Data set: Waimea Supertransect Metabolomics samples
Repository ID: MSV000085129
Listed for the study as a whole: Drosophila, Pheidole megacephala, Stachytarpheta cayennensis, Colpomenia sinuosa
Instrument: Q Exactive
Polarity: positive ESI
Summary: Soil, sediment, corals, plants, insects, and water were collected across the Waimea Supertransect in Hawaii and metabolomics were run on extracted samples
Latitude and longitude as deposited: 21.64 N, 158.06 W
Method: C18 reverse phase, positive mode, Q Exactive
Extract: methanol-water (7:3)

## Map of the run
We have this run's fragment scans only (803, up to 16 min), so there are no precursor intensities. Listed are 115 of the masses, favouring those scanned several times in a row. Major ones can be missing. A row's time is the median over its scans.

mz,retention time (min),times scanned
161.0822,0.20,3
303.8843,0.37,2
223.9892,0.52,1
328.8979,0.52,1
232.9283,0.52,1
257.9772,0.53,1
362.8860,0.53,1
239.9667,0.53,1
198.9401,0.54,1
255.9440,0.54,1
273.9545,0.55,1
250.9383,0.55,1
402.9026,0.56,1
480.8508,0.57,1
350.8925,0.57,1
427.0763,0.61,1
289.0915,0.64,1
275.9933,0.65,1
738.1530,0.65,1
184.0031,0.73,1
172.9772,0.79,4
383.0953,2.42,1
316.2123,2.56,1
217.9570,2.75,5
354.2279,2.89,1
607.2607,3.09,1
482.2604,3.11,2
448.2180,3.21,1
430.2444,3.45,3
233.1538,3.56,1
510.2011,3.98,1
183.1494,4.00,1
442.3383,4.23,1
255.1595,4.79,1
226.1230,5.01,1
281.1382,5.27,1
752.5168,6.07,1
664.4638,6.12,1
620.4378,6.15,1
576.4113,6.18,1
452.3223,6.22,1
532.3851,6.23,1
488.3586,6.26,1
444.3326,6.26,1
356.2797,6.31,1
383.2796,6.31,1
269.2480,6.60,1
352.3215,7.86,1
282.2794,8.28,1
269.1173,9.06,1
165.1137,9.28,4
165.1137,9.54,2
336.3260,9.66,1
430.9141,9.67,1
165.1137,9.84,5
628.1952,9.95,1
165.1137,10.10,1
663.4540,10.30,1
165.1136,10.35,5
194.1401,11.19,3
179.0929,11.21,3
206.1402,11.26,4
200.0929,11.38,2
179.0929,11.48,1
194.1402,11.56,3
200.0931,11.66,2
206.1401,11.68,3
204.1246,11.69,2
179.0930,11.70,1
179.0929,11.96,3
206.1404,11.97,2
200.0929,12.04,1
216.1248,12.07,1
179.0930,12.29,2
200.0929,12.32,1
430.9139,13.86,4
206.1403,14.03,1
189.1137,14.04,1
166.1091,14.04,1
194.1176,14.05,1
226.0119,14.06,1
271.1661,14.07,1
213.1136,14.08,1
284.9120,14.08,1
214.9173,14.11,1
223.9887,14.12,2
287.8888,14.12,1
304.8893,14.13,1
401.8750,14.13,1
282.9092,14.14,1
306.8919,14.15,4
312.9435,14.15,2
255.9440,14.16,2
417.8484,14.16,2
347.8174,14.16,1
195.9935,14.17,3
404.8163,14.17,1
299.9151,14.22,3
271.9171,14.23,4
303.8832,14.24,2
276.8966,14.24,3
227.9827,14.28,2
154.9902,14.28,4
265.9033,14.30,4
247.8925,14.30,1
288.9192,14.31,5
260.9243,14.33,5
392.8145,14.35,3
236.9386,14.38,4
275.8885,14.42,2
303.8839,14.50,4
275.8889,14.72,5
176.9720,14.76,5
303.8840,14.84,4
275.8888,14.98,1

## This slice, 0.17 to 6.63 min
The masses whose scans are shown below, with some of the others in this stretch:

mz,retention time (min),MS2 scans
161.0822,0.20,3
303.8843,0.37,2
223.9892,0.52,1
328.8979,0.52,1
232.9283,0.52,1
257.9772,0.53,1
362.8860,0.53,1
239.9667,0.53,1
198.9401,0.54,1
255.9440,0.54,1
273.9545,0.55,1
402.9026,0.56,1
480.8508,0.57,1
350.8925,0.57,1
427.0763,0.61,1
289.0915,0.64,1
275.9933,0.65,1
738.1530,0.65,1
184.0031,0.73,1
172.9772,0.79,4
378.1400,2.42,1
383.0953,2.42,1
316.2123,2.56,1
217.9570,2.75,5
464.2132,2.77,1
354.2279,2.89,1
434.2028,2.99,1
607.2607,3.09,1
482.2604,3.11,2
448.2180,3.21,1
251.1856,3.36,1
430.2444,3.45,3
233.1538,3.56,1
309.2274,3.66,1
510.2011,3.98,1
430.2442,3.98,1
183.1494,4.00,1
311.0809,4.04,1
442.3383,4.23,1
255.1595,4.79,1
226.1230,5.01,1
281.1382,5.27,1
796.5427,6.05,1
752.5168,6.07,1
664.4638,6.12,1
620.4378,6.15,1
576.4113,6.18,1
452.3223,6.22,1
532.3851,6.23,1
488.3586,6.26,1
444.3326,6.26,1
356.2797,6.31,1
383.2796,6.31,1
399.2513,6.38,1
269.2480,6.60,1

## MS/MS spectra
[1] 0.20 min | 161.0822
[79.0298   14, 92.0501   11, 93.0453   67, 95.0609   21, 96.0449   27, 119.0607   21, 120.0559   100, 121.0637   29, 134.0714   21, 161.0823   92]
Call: Composition C8H9N4+; not identified further.
Assigned peaks:
- 79.0298 = C4H3N2+ loss of C4H6N2
- 92.0501 = C6H6N+ loss of C2H3N3
- 93.0453 = C5H5N2+ loss of C3H4N2
- 95.0609 = C5H7N2+ loss of C3H2N2
- 119.0607 = C7H7N2+ loss of CH2N2
- 120.0559 = C6H6N3+ loss of C2H3N
- 121.0637 = C6H7N3+•
- 134.0714 = C7H8N3+ loss of HCN
- 161.0823 = C8H9N4+ precursor

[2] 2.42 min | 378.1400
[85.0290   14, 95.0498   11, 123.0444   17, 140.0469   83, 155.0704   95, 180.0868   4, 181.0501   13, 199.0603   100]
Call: Glucosyringic acid, COc1cc(C(=O)O)cc(OC)c1OC1OC(CO)C(O)C(O)C1O or a close isomer (C15H20O10, [M+NH4]+). Class: Tannins.
Assigned peaks:
- 85.0290 = C4H5O2+
- 95.0498 = C6H7O+
- 123.0444 = C7H7O2+
- 140.0469 = C7H8O3+•
- 155.0704 = C8H11O3+
- 180.0868 = C6H14NO5+ loss of C9H10O5
- 181.0501 = C9H9O4+ loss of C6H15NO6
- 199.0603 = C9H11O5+ loss of C6H13NO5
Possible structures for C15H20O10 [M+NH4]+ (probability):
- Glucosyringic acid, COc1cc(C(=O)O)cc(OC)c1OC1OC(CO)C(O)C(O)C1O, p=40%
- Benzoic acid + 1O, 2MeO, O-Hex, COc1cc(C(=O)OC2OC(CO)C(O)C(O)C2O)cc(OC)c1O, p=12%
- something else, p=48%

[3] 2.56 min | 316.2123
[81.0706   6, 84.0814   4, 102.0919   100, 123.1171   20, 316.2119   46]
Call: Ion C16H30NO5+, likely [M+H]+ of C16H29NO5; structure open. Class: Fatty Acyls.
Assigned peaks:
- 81.0706 = C6H9+
- 84.0814 = C5H10N+
- 102.0919 = C5H12NO+
- 123.1171 = C9H15+ loss of C7H15NO5
- 316.2119 = C16H30NO5+ precursor
Possible structures for C16H29NO5 [M+H]+ (probability):
- COC(=O)CCC(=O)OCCN1C(C)(C)CC(O)CC1(C)C, p=11%
- CC1(C)CC(OC(=O)CCCC(=O)O)CC(C)(C)N1CCO (in silico), p=3%
- COC(=O)CCC(=O)OC1CC(C)(C)N(CCO)C(C)(C)C1 (in silico), p=3%
- something else, p=83%

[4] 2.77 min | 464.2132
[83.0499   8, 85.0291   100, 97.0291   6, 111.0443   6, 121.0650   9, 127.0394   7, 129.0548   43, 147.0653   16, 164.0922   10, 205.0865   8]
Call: Ion C20H34NO11+, likely [M+NH4]+ of C20H30O11; structure open.
Assigned peaks:
- 83.0499 = C5H7O+
- 85.0291 = C4H5O2+
- 97.0291 = C5H5O2+
- 111.0443 = C6H7O2+
- 121.0650 = C8H9O+
- 127.0394 = C6H7O3+
- 129.0548 = C6H9O3+
- 147.0653 = C6H11O4+
- 164.0922 = C6H14NO4+
- 205.0865 = C12H13O3+
Possible structures for C20H30O11 [M+NH4]+ (probability):
- crosatoside B, CC1OC(OC2C(OCCc3ccc(O)cc3)OC(CO)C(O)C2O)C(O)C(O)C1O, p=8%
- CC1OC(OCC2OC(Oc3ccc(CCO)cc3)C(O)C(O)C2O)C(O)C(O)C1O, p=7%
- CC1OC(OCC2OC(OCCc3ccc(O)cc3)C(O)C(O)C2O)C(O)C(O)C1O, p=5%
- something else, p=80%

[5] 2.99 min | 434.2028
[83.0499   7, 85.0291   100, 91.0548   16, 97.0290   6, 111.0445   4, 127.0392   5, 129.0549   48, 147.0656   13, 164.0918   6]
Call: Ion C19H32NO10+, likely [M+NH4]+ of C19H28O10; structure open. Class: Organooxygen compounds.
Assigned peaks:
- 83.0499 = C5H7O+
- 85.0291 = C4H5O2+
- 91.0548 = C7H7+
- 97.0290 = C5H5O2+
- 111.0445 = C6H7O2+
- 127.0392 = C6H7O3+
- 129.0549 = C6H9O3+
- 147.0656 = C6H11O4+
- 164.0918 = C6H14NO4+
Possible structures for C19H28O10 [M+NH4]+ (probability):
- hydrangeifolin I, CC1OC(OCC2OC(OCc3ccccc3)C(O)C(O)C2O)C(O)C(O)C1O, p=15%
- CC1OC(OC2C(OCc3ccccc3)OC(CO)C(O)C2O)C(O)C(O)C1O, p=12%
- something else, p=73%

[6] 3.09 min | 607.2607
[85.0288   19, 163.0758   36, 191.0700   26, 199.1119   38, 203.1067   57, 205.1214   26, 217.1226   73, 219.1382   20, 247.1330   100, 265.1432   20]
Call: Best ion formula, uncertain: C27H43O15+.
Assigned peaks:
- 85.0288 = C4H5O2+
- 163.0758 = C10H11O2+
- 199.1119 = C14H15O+
- 203.1067 = C13H15O2+
- 217.1226 = C14H17O2+
- 219.1382 = C14H19O2+
- 247.1330 = C15H19O3+

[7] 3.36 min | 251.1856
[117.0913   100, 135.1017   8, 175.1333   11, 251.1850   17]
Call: Ion C12H27O5+, likely [M+H]+ of C12H26O5; structure open. Class: Organooxygen compounds.
Assigned peaks:
- 117.0913 = C6H13O2+ loss of C6H14O3
- 135.1017 = C6H15O3+ loss of C6H12O2
- 175.1333 = C9H19O3+ loss of C3H8O2
- 251.1850 = C12H27O5+ precursor
Possible structures for C12H26O5 [M+H]+ (probability):
- CC(O)COCC(C)OC(C)COCC(C)O, p=29%
- Tetrapropylene glycol, CC(O)COC(C)COC(C)COC(C)CO, p=18%
- CC(O)COC(C)COCC(C)OCC(C)O, p=17%
- 1-[2-[2-(2-hydroxypropoxy)propoxy]propoxy]propan-2-ol, CC(O)COCC(C)OCC(C)OCC(C)O, p=9%
- 3-[3-[3-(3-hydroxypropoxy)propoxy]propoxy]propan-1-ol, OCCCOCCCOCCCOCCCO, p=9%
- something else, p=18%

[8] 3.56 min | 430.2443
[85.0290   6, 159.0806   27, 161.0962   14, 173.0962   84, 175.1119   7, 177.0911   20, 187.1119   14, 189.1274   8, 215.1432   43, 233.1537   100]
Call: Ion C21H36NO8+, likely [M+NH4]+ of C21H32O8; structure open.
Assigned peaks:
- 85.0290 = C4H5O2+
- 159.0806 = C11H11O+
- 161.0962 = C11H13O+
- 173.0962 = C12H13O+
- 175.1119 = C12H15O+
- 177.0911 = C11H13O2+
- 187.1119 = C13H15O+
- 189.1274 = C13H17O+
- 215.1432 = C15H19O+
- 233.1537 = C15H21O2+ loss of C6H15NO6

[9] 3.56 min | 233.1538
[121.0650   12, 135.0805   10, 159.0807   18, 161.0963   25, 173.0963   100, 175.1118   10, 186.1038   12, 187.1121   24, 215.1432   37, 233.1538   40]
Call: Composition C15H21O2+; not identified further. May be an in-source fragment.
Assigned peaks:
- 121.0650 = C8H9O+ loss of C7H12O
- 135.0805 = C9H11O+ loss of C6H10O
- 159.0807 = C11H11O+ loss of C4H10O
- 161.0963 = C11H13O+ loss of C4H8O
- 173.0963 = C12H13O+ loss of C3H8O
- 175.1118 = C12H15O+ loss of C3H6O
- 186.1038 = C13H14O+•
- 187.1121 = C13H15O+ loss of C2H6O
- 215.1432 = C15H19O+ loss of H2O
- 233.1538 = C15H21O2+ precursor

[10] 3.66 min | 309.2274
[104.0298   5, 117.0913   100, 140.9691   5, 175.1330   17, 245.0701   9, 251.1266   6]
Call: Ion C15H33O6+, likely [M+H]+ of C15H32O6; structure open.
Assigned peaks:
- 117.0913 = C6H13O2+ loss of C9H20O4
- 175.1330 = C9H19O3+ loss of C6H14O3
Possible structures for C15H32O6 [M+H]+ (probability):
- PPG (5), CC(O)COC(C)COC(C)COC(C)COC(C)CO, p=29%
- OCCCOCCCOCCCOCCCOCCCO, p=6%
- CC(O)COCC(C)OC(C)COCC(C)OC(C)CO, p=4%
- something else, p=61%

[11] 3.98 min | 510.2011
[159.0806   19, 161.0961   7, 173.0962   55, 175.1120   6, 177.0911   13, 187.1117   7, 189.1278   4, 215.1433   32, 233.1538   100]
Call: Best ion formula, uncertain: C21H36NO11S+.
Assigned peaks:
- 159.0806 = C11H11O+
- 161.0961 = C11H13O+
- 173.0962 = C12H13O+
- 175.1120 = C12H15O+
- 177.0911 = C11H13O2+
- 187.1117 = C13H15O+
- 189.1278 = C13H17O+
- 215.1433 = C15H19O+
- 233.1538 = C15H21O2+

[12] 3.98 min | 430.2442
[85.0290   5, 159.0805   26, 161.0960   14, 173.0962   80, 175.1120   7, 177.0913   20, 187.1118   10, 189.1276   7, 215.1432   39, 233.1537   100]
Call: Ion C21H36NO8+, likely [M+NH4]+ of C21H32O8; structure open.
Assigned peaks:
- 85.0290 = C4H5O2+
- 159.0805 = C11H11O+
- 161.0960 = C11H13O+
- 173.0962 = C12H13O+
- 175.1120 = C12H15O+
- 177.0913 = C11H13O2+
- 187.1118 = C13H15O+
- 189.1276 = C13H17O+
- 215.1432 = C15H19O+
- 233.1537 = C15H21O2+ loss of C6H15NO6

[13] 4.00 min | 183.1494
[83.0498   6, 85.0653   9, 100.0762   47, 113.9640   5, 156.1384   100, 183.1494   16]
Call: Composition C10H19N2O+; not identified further.
Assigned peaks:
- 83.0498 = C5H7O+ loss of C5H12N2
- 85.0653 = C5H9O+ loss of C5H10N2
- 100.0762 = C5H10NO+ loss of C5H9N
- 156.1384 = C9H18NO+ loss of HCN
- 183.1494 = C10H19N2O+ precursor

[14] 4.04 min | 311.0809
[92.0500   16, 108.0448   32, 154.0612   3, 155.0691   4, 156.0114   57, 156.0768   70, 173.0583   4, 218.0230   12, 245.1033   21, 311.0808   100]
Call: [M+H]+, C12H14N4O4S, COc1cc(NS(=O)(=O)c2ccc(N)cc2)nc(OC)n1, Sulfadimethoxine [level 2]. Belongs to Benzenoids / Benzene and substituted derivatives.
Assigned peaks:
- 92.0500 = C6H6N+ (*c1ccc(N)cc1)
- 108.0448 = C6H6NO+
- 154.0612 = C6H8N3O2+ (*Nc1cc(OC)nc(OC)n1)
- 156.0114 = C6H6NO2S+ (*S(=O)(=O)c1ccc(N)cc1)
- 156.0768 = C6H10N3O2+ (*Nc1cc(OC)nc(OC)n1)
- 218.0230 = C6H8N3O4S+ (*S(=O)(=O)Nc1cc(OC)nc(OC)n1)
- 245.1033 = C12H13N4O2+ loss of H2O2S
- 311.0808 = C12H15N4O4S+ precursor

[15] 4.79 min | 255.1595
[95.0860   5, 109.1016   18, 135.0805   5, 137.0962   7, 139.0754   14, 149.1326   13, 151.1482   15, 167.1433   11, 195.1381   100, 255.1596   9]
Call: Composition C14H23O4+; not identified further.
Assigned peaks:
- 95.0860 = C7H11+ loss of C7H12O4
- 109.1016 = C8H13+ loss of C6H10O4
- 135.0805 = C9H11O+ loss of C5H12O3
- 137.0962 = C9H13O+ loss of C5H10O3
- 139.0754 = C8H11O2+ loss of C6H12O2
- 149.1326 = C11H17+ loss of C3H6O4
- 151.1482 = C11H19+ loss of C3H4O4
- 167.1433 = C11H19O+ loss of C3H4O3
- 195.1381 = C12H19O2+ loss of C2H4O2
- 255.1596 = C14H23O4+ precursor

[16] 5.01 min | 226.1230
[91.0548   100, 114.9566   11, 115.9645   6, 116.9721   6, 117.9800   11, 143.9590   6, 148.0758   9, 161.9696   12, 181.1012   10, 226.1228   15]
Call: Composition C15H16NO+; not identified further. Class: Benzene and substituted derivatives.
Assigned peaks:
- 91.0548 = C7H7+ loss of C8H9NO
- 148.0758 = C9H10NO+ loss of C6H6
- 181.1012 = C14H13+ loss of CH3NO
- 226.1228 = C15H16NO+ precursor

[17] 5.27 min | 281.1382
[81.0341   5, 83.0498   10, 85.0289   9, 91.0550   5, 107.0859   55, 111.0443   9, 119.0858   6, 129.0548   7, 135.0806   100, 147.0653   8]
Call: Composition C15H21O5+; not identified further.
Assigned peaks:
- 81.0341 = C5H5O+
- 83.0498 = C5H7O+ loss of C10H14O4
- 85.0289 = C4H5O2+ loss of C11H16O3
- 91.0550 = C7H7+ loss of C8H14O5
- 107.0859 = C8H11+ loss of C7H10O5
- 111.0443 = C6H7O2+ loss of C9H14O3
- 119.0858 = C9H11+ loss of C6H10O5
- 129.0548 = C6H9O3+ loss of C9H12O2
- 135.0806 = C9H11O+ loss of C6H10O4
- 147.0653 = C6H11O4+ loss of C9H10O
Possible structures for C15H22O6 [M+H-H2O]+ (probability):
- Cc1ccc(C2OC(CO)C(O)C(C(O)CO)O2)cc1C, p=9%
- Cc1ccc(C2OCC(O)C(C(O)C(O)CO)O2)c(C)c1, p=5%
- something else, p=86%

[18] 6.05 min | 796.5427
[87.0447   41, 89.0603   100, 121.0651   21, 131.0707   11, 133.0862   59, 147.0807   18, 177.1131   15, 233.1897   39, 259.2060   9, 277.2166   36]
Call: Ion C40H78NO14+, likely [M+NH4]+ of C40H74O14; structure open. Class: Benzene and substituted derivatives.
Assigned peaks:
- 87.0447 = C4H7O2+
- 89.0603 = C4H9O2+
- 121.0651 = C8H9O+
- 131.0707 = C6H11O3+
- 133.0862 = C6H13O3+
- 147.0807 = C10H11O+
- 177.1131 = C8H17O4+
- 259.2060 = C18H27O+
- 277.2166 = C18H29O2+
Possible structures for C40H74O14 [M+NH4]+ (probability):
- Triton X-100.13, CC(C)(C)CC(C)(C)c1ccc(OCCOCCOCCOCCOCCOCCOCCOCCOCCOCCOCCOCCOCCO)cc1, p=48%
- CCCCCCCCc1ccc(OCCOCCOCCOCCOCCOCCOCCOCCOCCOCCOCCOCCOCCO)cc1, p=15%
- something else, p=37%

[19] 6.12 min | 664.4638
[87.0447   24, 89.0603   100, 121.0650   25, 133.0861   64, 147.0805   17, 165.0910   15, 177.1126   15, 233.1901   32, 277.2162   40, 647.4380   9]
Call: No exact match. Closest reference: Nonoxynol-9, CCCCCCCCCc1ccc(OCCOCCOCCOCCOCCOCCOCCOCCOCCO)cc1 ([M+NH4]+ 634.4525), shifted by +30.0106 (+CH2O). That gives C34H62O11 ([M+NH4]+). The formula is firmer than the structure.
Assigned peaks:
- 87.0447 = C4H7O2+
- 89.0603 = C4H9O2+
- 121.0650 = C8H9O+
- 133.0861 = C6H13O3+
- 147.0805 = C10H11O+
- 165.0910 = C10H13O2+
- 177.1126 = C8H17O4+
- 277.2162 = C18H29O2+
- 647.4380 = C34H63O11+ loss of NH3

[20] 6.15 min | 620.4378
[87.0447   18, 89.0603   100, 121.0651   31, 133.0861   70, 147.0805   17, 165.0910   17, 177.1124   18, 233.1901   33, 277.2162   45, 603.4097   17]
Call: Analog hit: Nonoxynol-9 | CCCCCCCCCc1ccc(OCCOCCOCCOCCOCCOCCOCCOCCOCCO)cc1 | [M+NH4]+ | delta -14.0157 | -CH2. Formula C32H58O10, [M+NH4]+. Likely change: one CH2 fewer (demethylated form or lower homolog). The formula is firmer than the structure.
Assigned peaks:
- 87.0447 = C4H7O2+
- 89.0603 = C4H9O2+
- 121.0651 = C8H9O+
- 133.0861 = C6H13O3+
- 147.0805 = C10H11O+
- 165.0910 = C10H13O2+
- 177.1124 = C8H17O4+
- 233.1901 = C16H25O+
- 277.2162 = C18H29O2+

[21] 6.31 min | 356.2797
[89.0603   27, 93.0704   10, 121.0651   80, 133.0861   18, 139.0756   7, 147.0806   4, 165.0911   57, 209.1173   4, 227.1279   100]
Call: Composition C20H38NO4+; not identified further. Class: Benzene and substituted derivatives.
Assigned peaks:
- 93.0704 = C7H9+
- 121.0651 = C8H9O+
- 139.0756 = C8H11O2+
- 147.0806 = C10H11O+
- 165.0911 = C10H13O2+
- 227.1279 = C12H19O4+ loss of C8H19N

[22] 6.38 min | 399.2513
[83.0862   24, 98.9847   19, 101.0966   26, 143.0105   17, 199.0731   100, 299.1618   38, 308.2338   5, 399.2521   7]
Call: Putatively Tri(butoxyethyl)phosphate (C18H39O7P, [M+H]+): CCCCOCCOP(=O)(OCCOCCCC)OCCOCCCC. Compound class: Organic phosphoric acids and derivatives.
Assigned peaks:
- 83.0862 = C6H11+
- 98.9847 = H4O4P+
- 101.0966 = C6H13O+ (*CCOCCCC)
- 143.0105 = C2H8O5P+
- 199.0731 = C6H16O5P+
- 299.1618 = C12H28O6P+ (*OP(=O)(OCCOCCCC)OCCOCCCC)
- 399.2521 = C18H40O7P+ precursor

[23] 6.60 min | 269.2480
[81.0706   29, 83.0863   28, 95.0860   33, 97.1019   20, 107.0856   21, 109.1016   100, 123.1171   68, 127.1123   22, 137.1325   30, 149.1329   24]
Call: Ion C17H33O2+, likely [M+H]+ of C17H32O2; structure open.
Assigned peaks:
- 81.0706 = C6H9+ loss of C11H24O2
- 83.0863 = C6H11+ loss of C11H22O2
- 95.0860 = C7H11+ loss of C10H22O2
- 97.1019 = C7H13+ loss of C10H20O2
- 107.0856 = C8H11+
- 109.1016 = C8H13+ loss of C9H20O2
- 123.1171 = C9H15+ loss of C8H18O2
- 127.1123 = C8H15O+ loss of C9H18O
- 137.1325 = C10H17+ loss of C7H16O2

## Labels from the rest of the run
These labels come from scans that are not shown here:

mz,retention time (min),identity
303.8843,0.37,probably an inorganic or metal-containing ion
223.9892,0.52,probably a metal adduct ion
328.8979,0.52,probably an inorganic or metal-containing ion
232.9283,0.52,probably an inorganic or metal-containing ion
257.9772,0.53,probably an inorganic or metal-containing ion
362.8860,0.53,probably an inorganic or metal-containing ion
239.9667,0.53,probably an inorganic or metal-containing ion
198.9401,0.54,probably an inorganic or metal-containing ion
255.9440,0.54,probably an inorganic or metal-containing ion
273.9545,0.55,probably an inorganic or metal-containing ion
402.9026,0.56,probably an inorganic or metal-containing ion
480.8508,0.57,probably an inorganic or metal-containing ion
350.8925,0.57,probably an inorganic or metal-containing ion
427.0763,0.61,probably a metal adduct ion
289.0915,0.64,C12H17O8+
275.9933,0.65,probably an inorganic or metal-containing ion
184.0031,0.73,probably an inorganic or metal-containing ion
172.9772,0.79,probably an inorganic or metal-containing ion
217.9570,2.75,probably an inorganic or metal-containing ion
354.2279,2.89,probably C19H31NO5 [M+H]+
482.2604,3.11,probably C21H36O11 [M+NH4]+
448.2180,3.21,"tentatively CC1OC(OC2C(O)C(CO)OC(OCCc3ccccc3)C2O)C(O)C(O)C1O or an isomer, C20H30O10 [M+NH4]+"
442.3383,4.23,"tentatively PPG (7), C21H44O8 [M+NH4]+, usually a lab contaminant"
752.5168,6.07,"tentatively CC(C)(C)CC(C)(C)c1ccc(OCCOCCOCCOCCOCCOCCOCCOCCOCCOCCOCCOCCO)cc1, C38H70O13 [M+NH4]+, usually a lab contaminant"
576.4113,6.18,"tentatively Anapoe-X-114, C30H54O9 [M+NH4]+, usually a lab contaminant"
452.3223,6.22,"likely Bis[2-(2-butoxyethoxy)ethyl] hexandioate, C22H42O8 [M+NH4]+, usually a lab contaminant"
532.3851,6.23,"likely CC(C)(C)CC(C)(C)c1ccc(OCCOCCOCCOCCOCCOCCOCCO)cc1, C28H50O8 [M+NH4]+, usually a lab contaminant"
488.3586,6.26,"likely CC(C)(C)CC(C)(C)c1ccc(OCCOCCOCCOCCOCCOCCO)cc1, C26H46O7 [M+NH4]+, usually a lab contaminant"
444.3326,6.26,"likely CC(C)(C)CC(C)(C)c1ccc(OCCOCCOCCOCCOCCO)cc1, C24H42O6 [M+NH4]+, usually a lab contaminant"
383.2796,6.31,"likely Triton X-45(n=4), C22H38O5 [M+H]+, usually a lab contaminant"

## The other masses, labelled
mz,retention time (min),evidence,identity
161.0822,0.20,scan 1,C8H9N4+
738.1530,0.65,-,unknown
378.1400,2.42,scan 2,"Glucosyringic acid or an isomer, C15H20O10 [M+NH4]+"
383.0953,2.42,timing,probably [M+Na]+ of the molecule that gives 378.1400 (Glucosyringic acid or an isomer)
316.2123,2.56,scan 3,probably C16H29NO5 [M+H]+
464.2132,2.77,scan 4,probably C20H30O11 [M+NH4]+
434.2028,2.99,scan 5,probably C19H28O10 [M+NH4]+
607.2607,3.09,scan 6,tentatively C27H43O15+
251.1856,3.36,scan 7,probably C12H26O5 [M+H]+
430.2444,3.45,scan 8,probably C21H32O8 [M+NH4]+
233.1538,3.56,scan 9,C15H21O2+
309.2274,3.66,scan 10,probably C15H32O6 [M+H]+
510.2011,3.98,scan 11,tentatively C21H36NO11S+
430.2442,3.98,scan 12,probably C21H32O8 [M+NH4]+
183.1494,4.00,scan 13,C10H19N2O+
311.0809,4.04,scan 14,"putatively Sulfadimethoxine, C12H14N4O4S [M+H]+, often an added standard"
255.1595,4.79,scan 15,C14H23O4+
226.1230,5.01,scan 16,C15H16NO+
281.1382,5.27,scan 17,C15H21O5+
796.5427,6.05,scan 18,"probably C40H74O14 [M+NH4]+, in a PEG-type series, so probably a contaminant"
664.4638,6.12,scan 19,"probably C34H62O11 [M+NH4]+, in a PEG-type series, so probably a contaminant"
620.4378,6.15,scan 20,"probably C32H58O10 [M+NH4]+, in a PEG-type series, so probably a contaminant"
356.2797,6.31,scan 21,"C20H38NO4+, in a PEG-type series, so probably a contaminant"
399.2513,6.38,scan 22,"putatively Tri(butoxyethyl)phosphate, C18H39O7P [M+H]+, usually a lab contaminant"
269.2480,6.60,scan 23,probably C17H32O2 [M+H]+

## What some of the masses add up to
- At 2.42 min, 2 masses probably come from one molecule, Glucosyringic acid or an isomer (C15H20O10): 378.1400 [M+NH4]+ and 383.0953 [M+Na]+.